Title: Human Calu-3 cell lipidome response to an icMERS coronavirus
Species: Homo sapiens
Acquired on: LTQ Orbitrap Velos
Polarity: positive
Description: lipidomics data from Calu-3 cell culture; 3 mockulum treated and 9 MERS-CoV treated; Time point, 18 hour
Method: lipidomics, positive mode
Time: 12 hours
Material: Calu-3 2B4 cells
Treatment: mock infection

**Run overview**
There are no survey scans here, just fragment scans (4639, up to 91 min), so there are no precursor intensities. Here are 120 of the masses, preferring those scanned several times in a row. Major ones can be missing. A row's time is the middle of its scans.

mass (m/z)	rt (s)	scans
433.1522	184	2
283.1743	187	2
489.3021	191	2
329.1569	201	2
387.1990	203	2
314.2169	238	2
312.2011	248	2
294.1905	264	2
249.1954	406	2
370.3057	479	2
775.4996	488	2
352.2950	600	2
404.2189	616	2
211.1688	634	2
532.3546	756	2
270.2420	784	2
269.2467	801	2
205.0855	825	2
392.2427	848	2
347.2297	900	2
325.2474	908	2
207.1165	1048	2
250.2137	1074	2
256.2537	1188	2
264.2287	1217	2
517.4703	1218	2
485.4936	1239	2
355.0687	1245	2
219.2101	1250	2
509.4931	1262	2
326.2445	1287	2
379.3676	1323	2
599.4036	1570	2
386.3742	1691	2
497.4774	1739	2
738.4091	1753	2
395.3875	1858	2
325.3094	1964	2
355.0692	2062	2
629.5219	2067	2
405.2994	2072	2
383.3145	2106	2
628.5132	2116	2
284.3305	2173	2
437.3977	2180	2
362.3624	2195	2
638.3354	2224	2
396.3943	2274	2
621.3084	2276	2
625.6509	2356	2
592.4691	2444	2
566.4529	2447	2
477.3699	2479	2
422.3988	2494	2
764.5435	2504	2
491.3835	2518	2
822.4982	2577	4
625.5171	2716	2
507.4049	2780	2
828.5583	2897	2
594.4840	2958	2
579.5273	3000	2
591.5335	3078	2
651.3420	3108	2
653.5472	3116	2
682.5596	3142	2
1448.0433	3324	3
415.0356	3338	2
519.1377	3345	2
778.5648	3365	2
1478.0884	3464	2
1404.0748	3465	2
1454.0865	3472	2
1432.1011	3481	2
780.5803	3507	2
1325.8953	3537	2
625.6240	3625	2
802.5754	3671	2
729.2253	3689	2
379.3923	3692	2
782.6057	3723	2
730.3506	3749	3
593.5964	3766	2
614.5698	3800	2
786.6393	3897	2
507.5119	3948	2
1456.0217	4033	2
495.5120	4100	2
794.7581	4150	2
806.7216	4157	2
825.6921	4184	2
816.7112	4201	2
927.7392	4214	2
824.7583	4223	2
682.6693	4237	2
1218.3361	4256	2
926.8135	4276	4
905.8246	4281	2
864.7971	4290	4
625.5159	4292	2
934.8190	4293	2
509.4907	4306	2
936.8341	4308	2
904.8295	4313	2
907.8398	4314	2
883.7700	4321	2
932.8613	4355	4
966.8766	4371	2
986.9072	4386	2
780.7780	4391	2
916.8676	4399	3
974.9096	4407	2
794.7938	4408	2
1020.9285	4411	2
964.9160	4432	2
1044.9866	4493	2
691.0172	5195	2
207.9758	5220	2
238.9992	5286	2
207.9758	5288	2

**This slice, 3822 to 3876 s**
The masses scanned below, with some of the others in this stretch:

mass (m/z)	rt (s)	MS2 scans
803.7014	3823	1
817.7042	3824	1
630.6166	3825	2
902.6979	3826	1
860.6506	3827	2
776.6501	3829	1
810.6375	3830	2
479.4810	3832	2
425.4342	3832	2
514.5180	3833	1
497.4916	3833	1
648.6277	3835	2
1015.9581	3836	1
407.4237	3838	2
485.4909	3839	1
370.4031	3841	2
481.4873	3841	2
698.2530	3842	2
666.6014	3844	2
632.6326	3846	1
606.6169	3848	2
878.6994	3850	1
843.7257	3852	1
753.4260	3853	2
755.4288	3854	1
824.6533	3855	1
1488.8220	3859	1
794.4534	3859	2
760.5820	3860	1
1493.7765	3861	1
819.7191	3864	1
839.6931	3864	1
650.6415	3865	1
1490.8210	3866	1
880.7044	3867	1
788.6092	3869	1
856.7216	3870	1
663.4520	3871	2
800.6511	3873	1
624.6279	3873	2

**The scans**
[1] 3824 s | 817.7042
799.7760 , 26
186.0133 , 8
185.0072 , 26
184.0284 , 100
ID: A weak lead: SM 42:1;O2, C47H95N2O6P, [M+H]+. The selected precursor is its M+2 isotope peak.

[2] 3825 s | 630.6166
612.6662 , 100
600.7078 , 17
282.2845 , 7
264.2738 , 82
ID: Best ion formula, uncertain: C42H80NO2+. Much of the strong signal is not assigned to this ion.

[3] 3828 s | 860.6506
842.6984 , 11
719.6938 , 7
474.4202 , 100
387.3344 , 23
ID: The ion is C51H91NO7P+. This scan alone may not settle the call.

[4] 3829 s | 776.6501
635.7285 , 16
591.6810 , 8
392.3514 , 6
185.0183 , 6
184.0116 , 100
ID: Best ion formula, uncertain: C44H91NO7P+. This scan alone may not settle the call.

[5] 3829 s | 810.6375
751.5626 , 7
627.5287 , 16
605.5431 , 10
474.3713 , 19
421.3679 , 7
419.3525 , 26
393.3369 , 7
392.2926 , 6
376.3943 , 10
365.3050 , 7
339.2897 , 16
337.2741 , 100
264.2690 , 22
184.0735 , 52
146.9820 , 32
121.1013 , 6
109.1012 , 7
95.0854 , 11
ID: Best ion formula, uncertain: C47H89NO7P+.
Peak assignments:
  95.0854 C7H11+
  109.1012 C8H13+
  121.1013 C9H13+
  184.0735 C5H15NO4P+
  264.2690 C18H34N+
  337.2741 C21H37O3+
  339.2897 C21H39O3+
  365.3050 C23H41O3+
  376.3943 C26H50N+
  392.2926 C20H43NO4P+
  393.3369 C25H45O3+
  419.3525 C27H47O3+
  421.3679 C27H49O3+
  474.3713 C26H53NO4P+
  751.5626 C44H80O7P+ (loss of C3H9N)

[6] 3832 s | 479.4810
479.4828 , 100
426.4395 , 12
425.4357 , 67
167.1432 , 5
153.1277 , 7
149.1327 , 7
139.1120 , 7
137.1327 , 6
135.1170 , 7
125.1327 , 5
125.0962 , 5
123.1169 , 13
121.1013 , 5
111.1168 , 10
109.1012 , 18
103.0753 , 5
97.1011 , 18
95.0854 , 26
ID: Best ion formula, uncertain: C32H63O2+.
Peak assignments:
  95.0854 C7H11+
  97.1011 C7H13+
  103.0753 C5H11O2+
  109.1012 C8H13+
  111.1168 C8H15+
  121.1013 C9H13+
  123.1169 C9H15+
  125.0962 C8H13O+
  125.1327 C9H17+
  135.1170 C10H15+
  137.1327 C10H17+
  139.1120 C9H15O+
  149.1327 C11H17+
  153.1277 C10H17O+
  167.1432 C11H19O+
  425.4357 C28H57O2+ (loss of C4H6)
  479.4828 precursor

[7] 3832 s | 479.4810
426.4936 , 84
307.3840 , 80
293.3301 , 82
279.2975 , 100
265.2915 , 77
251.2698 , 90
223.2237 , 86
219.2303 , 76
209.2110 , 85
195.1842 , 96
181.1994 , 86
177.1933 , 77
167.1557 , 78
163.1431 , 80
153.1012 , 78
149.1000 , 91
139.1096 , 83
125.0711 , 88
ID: Best ion formula, uncertain: C32H63O2+. This scan alone may not settle the call. Much of the strong signal is not assigned to this ion.

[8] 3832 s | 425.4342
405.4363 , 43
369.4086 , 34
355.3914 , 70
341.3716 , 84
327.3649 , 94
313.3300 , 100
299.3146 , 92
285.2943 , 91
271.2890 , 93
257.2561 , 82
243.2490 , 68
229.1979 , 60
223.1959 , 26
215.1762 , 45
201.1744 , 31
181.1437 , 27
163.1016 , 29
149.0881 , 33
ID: Best ion formula, uncertain: C28H57O2+. Much of the strong signal is not assigned to this ion.

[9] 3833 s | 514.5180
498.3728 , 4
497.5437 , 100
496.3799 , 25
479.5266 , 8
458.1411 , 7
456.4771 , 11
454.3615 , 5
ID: Best ion formula, uncertain: C32H68NO3+. This scan alone may not settle the call. Much of the strong signal is not assigned to this ion.

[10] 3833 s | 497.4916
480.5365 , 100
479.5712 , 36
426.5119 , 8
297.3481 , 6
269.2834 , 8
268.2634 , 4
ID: Best ion formula, uncertain: C32H65O3+. This scan alone may not settle the call. Much of the strong signal is not assigned to this ion.

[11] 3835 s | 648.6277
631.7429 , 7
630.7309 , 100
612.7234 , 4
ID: The ion is C42H82NO3+. This scan alone may not settle the call. Much of the strong signal is not assigned to this ion.

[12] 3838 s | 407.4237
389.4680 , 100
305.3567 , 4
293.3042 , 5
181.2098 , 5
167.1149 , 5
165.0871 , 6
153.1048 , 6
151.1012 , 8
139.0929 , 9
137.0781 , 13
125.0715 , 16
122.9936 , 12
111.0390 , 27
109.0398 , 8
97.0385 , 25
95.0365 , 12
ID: The ion is C28H55O+. This scan alone may not settle the call. Much of the strong signal is not assigned to this ion.

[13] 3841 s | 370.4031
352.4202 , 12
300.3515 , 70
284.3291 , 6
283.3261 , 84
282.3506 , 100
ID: The ion is C24H52NO+. This scan alone may not settle the call. Much of the strong signal is not assigned to this ion.

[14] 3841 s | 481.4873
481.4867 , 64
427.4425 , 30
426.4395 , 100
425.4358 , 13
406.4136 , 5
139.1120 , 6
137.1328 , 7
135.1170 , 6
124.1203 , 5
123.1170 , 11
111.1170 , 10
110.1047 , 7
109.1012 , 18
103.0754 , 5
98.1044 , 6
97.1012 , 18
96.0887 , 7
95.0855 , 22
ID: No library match. No formula scored well. Low-mass fragments fit 139.1120 C9H15O+, 137.1328 C10H17+, 135.1170 C10H15+, 123.1170 C9H15+, 111.1170 C8H15+, 109.1012 C8H13+, 103.0754 C5H11O2+, 97.1012 C7H13+, 95.0855 C7H11+.

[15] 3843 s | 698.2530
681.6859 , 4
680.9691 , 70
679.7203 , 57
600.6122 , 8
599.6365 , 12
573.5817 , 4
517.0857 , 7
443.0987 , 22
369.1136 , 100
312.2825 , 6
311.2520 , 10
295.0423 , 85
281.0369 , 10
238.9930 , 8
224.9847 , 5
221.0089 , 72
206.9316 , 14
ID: Likely siloxane background ion. This scan alone may not settle the call.

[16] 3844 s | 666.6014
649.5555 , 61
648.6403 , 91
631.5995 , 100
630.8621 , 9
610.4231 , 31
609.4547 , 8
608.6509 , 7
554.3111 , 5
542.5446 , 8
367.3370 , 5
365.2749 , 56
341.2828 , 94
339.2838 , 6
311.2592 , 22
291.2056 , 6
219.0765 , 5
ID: Best ion formula, uncertain: C41H80NO5+. Much of the strong signal is not assigned to this ion.

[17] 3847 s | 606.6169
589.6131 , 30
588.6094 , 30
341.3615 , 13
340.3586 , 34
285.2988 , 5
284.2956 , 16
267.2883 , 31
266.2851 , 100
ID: C40H80NO2+; most likely C40H79NO2 as [M+H]+. No structure assigned.
Peak assignments:
  266.2851 C18H36N+
  284.2956 C18H38NO+
  340.3586 C22H46NO+
  588.6094 C40H78NO+ (loss of H2O)

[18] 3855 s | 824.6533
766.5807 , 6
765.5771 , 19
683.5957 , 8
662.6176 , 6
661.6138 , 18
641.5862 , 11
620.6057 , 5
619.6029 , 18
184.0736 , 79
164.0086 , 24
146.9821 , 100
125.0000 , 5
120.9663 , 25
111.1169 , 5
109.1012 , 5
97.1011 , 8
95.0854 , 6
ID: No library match. No formula scored well. Low-mass fragments fit 111.1169 C8H15+, 97.1011 C7H13+, 95.0854 C7H11+.

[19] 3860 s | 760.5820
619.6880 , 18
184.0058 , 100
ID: Best ion formula, uncertain: C42H83NO8P+. This scan alone may not settle the call.

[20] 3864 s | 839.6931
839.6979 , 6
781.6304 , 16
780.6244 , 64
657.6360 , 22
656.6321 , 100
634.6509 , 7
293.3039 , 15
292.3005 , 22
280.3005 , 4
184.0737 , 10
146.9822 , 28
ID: C47H97N2NaO6P+; most likely C47H97N2O6P as [M+Na]+. No structure assigned. Likely class: Sphingolipids.
Peak assignments:
  146.9822 C2H5NaO4P+
  280.3005 C19H38N+
  292.3005 C20H38N+
  634.6509 C42H84NO2+
  780.6244 C44H88NNaO6P+ (loss of C3H9N)
  839.6979 precursor

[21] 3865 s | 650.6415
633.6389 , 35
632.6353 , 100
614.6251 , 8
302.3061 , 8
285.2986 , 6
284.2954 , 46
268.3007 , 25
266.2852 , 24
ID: A weak lead: Cer 42:1;O2, C42H83NO3, [M+H]+.
Peak assignments:
  266.2852 C18H36N+
  268.3007 C18H38N+
  284.2954 C18H38NO+
  302.3061 C18H40NO2+
  614.6251 C42H80NO+ (loss of 2 H2O)
  632.6353 C42H82NO2+ (loss of H2O)

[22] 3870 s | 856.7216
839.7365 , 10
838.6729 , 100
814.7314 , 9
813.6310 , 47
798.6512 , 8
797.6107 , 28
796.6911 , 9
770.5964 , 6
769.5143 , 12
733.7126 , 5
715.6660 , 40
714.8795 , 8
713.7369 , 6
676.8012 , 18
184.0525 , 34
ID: Best ion formula, uncertain: C50H98NO9+. This scan alone may not settle the call. Much of the strong signal is not assigned to this ion.

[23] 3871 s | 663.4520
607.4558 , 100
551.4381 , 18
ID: The ion is C42H64O4P+. This scan alone may not settle the call. Much of the strong signal is not assigned to this ion.

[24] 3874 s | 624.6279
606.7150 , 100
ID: The ion is C40H82NO3+. This scan alone may not settle the call. Much of the strong signal is not assigned to this ion.

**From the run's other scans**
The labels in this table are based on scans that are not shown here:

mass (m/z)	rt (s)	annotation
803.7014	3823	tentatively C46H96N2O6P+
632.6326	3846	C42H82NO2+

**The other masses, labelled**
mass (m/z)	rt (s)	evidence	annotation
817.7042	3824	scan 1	perhaps an isotope peak of C47H96N2O6P+
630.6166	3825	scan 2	tentatively C42H80NO2+ (the spectrum may be mixed)
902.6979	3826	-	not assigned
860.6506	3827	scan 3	probably C51H91NO7P+
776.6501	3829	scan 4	tentatively C44H91NO7P+
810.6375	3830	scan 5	tentatively C47H89NO7P+
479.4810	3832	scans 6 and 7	tentatively C32H63O2+
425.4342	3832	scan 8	tentatively C28H57O2+ (the spectrum may be mixed)
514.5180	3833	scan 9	tentatively C32H68NO3+ (the spectrum may be mixed)
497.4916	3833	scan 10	tentatively C32H65O3+ (the spectrum may be mixed)
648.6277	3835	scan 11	probably C42H82NO3+ (the spectrum may be mixed)
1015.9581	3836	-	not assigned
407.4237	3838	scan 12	probably C28H55O+ (the spectrum may be mixed)
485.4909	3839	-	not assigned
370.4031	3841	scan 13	probably C24H52NO+ (the spectrum may be mixed)
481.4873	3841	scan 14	not assigned
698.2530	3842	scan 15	probably a siloxane background ion
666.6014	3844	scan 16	tentatively C41H80NO5+ (the spectrum may be mixed)
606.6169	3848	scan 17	probably C40H79NO2 [M+H]+
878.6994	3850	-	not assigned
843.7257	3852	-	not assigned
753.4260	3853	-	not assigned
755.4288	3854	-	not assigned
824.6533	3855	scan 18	not assigned
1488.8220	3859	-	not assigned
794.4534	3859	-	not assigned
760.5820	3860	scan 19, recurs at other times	tentatively C42H83NO8P+ (perhaps background, or a peak's tail)
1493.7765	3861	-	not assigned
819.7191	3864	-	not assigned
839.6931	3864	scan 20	probably C47H97N2O6P [M+Na]+
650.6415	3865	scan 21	tentatively Cer 42:1;O2, C42H83NO3 [M+H]+
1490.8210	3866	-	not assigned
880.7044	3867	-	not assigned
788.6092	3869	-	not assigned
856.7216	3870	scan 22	tentatively C50H98NO9+ (the spectrum may be mixed)
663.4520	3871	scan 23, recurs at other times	probably C42H64O4P+ (the spectrum may be mixed) (perhaps background, or a peak's tail)
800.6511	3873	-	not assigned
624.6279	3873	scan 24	probably C40H82NO3+ (the spectrum may be mixed)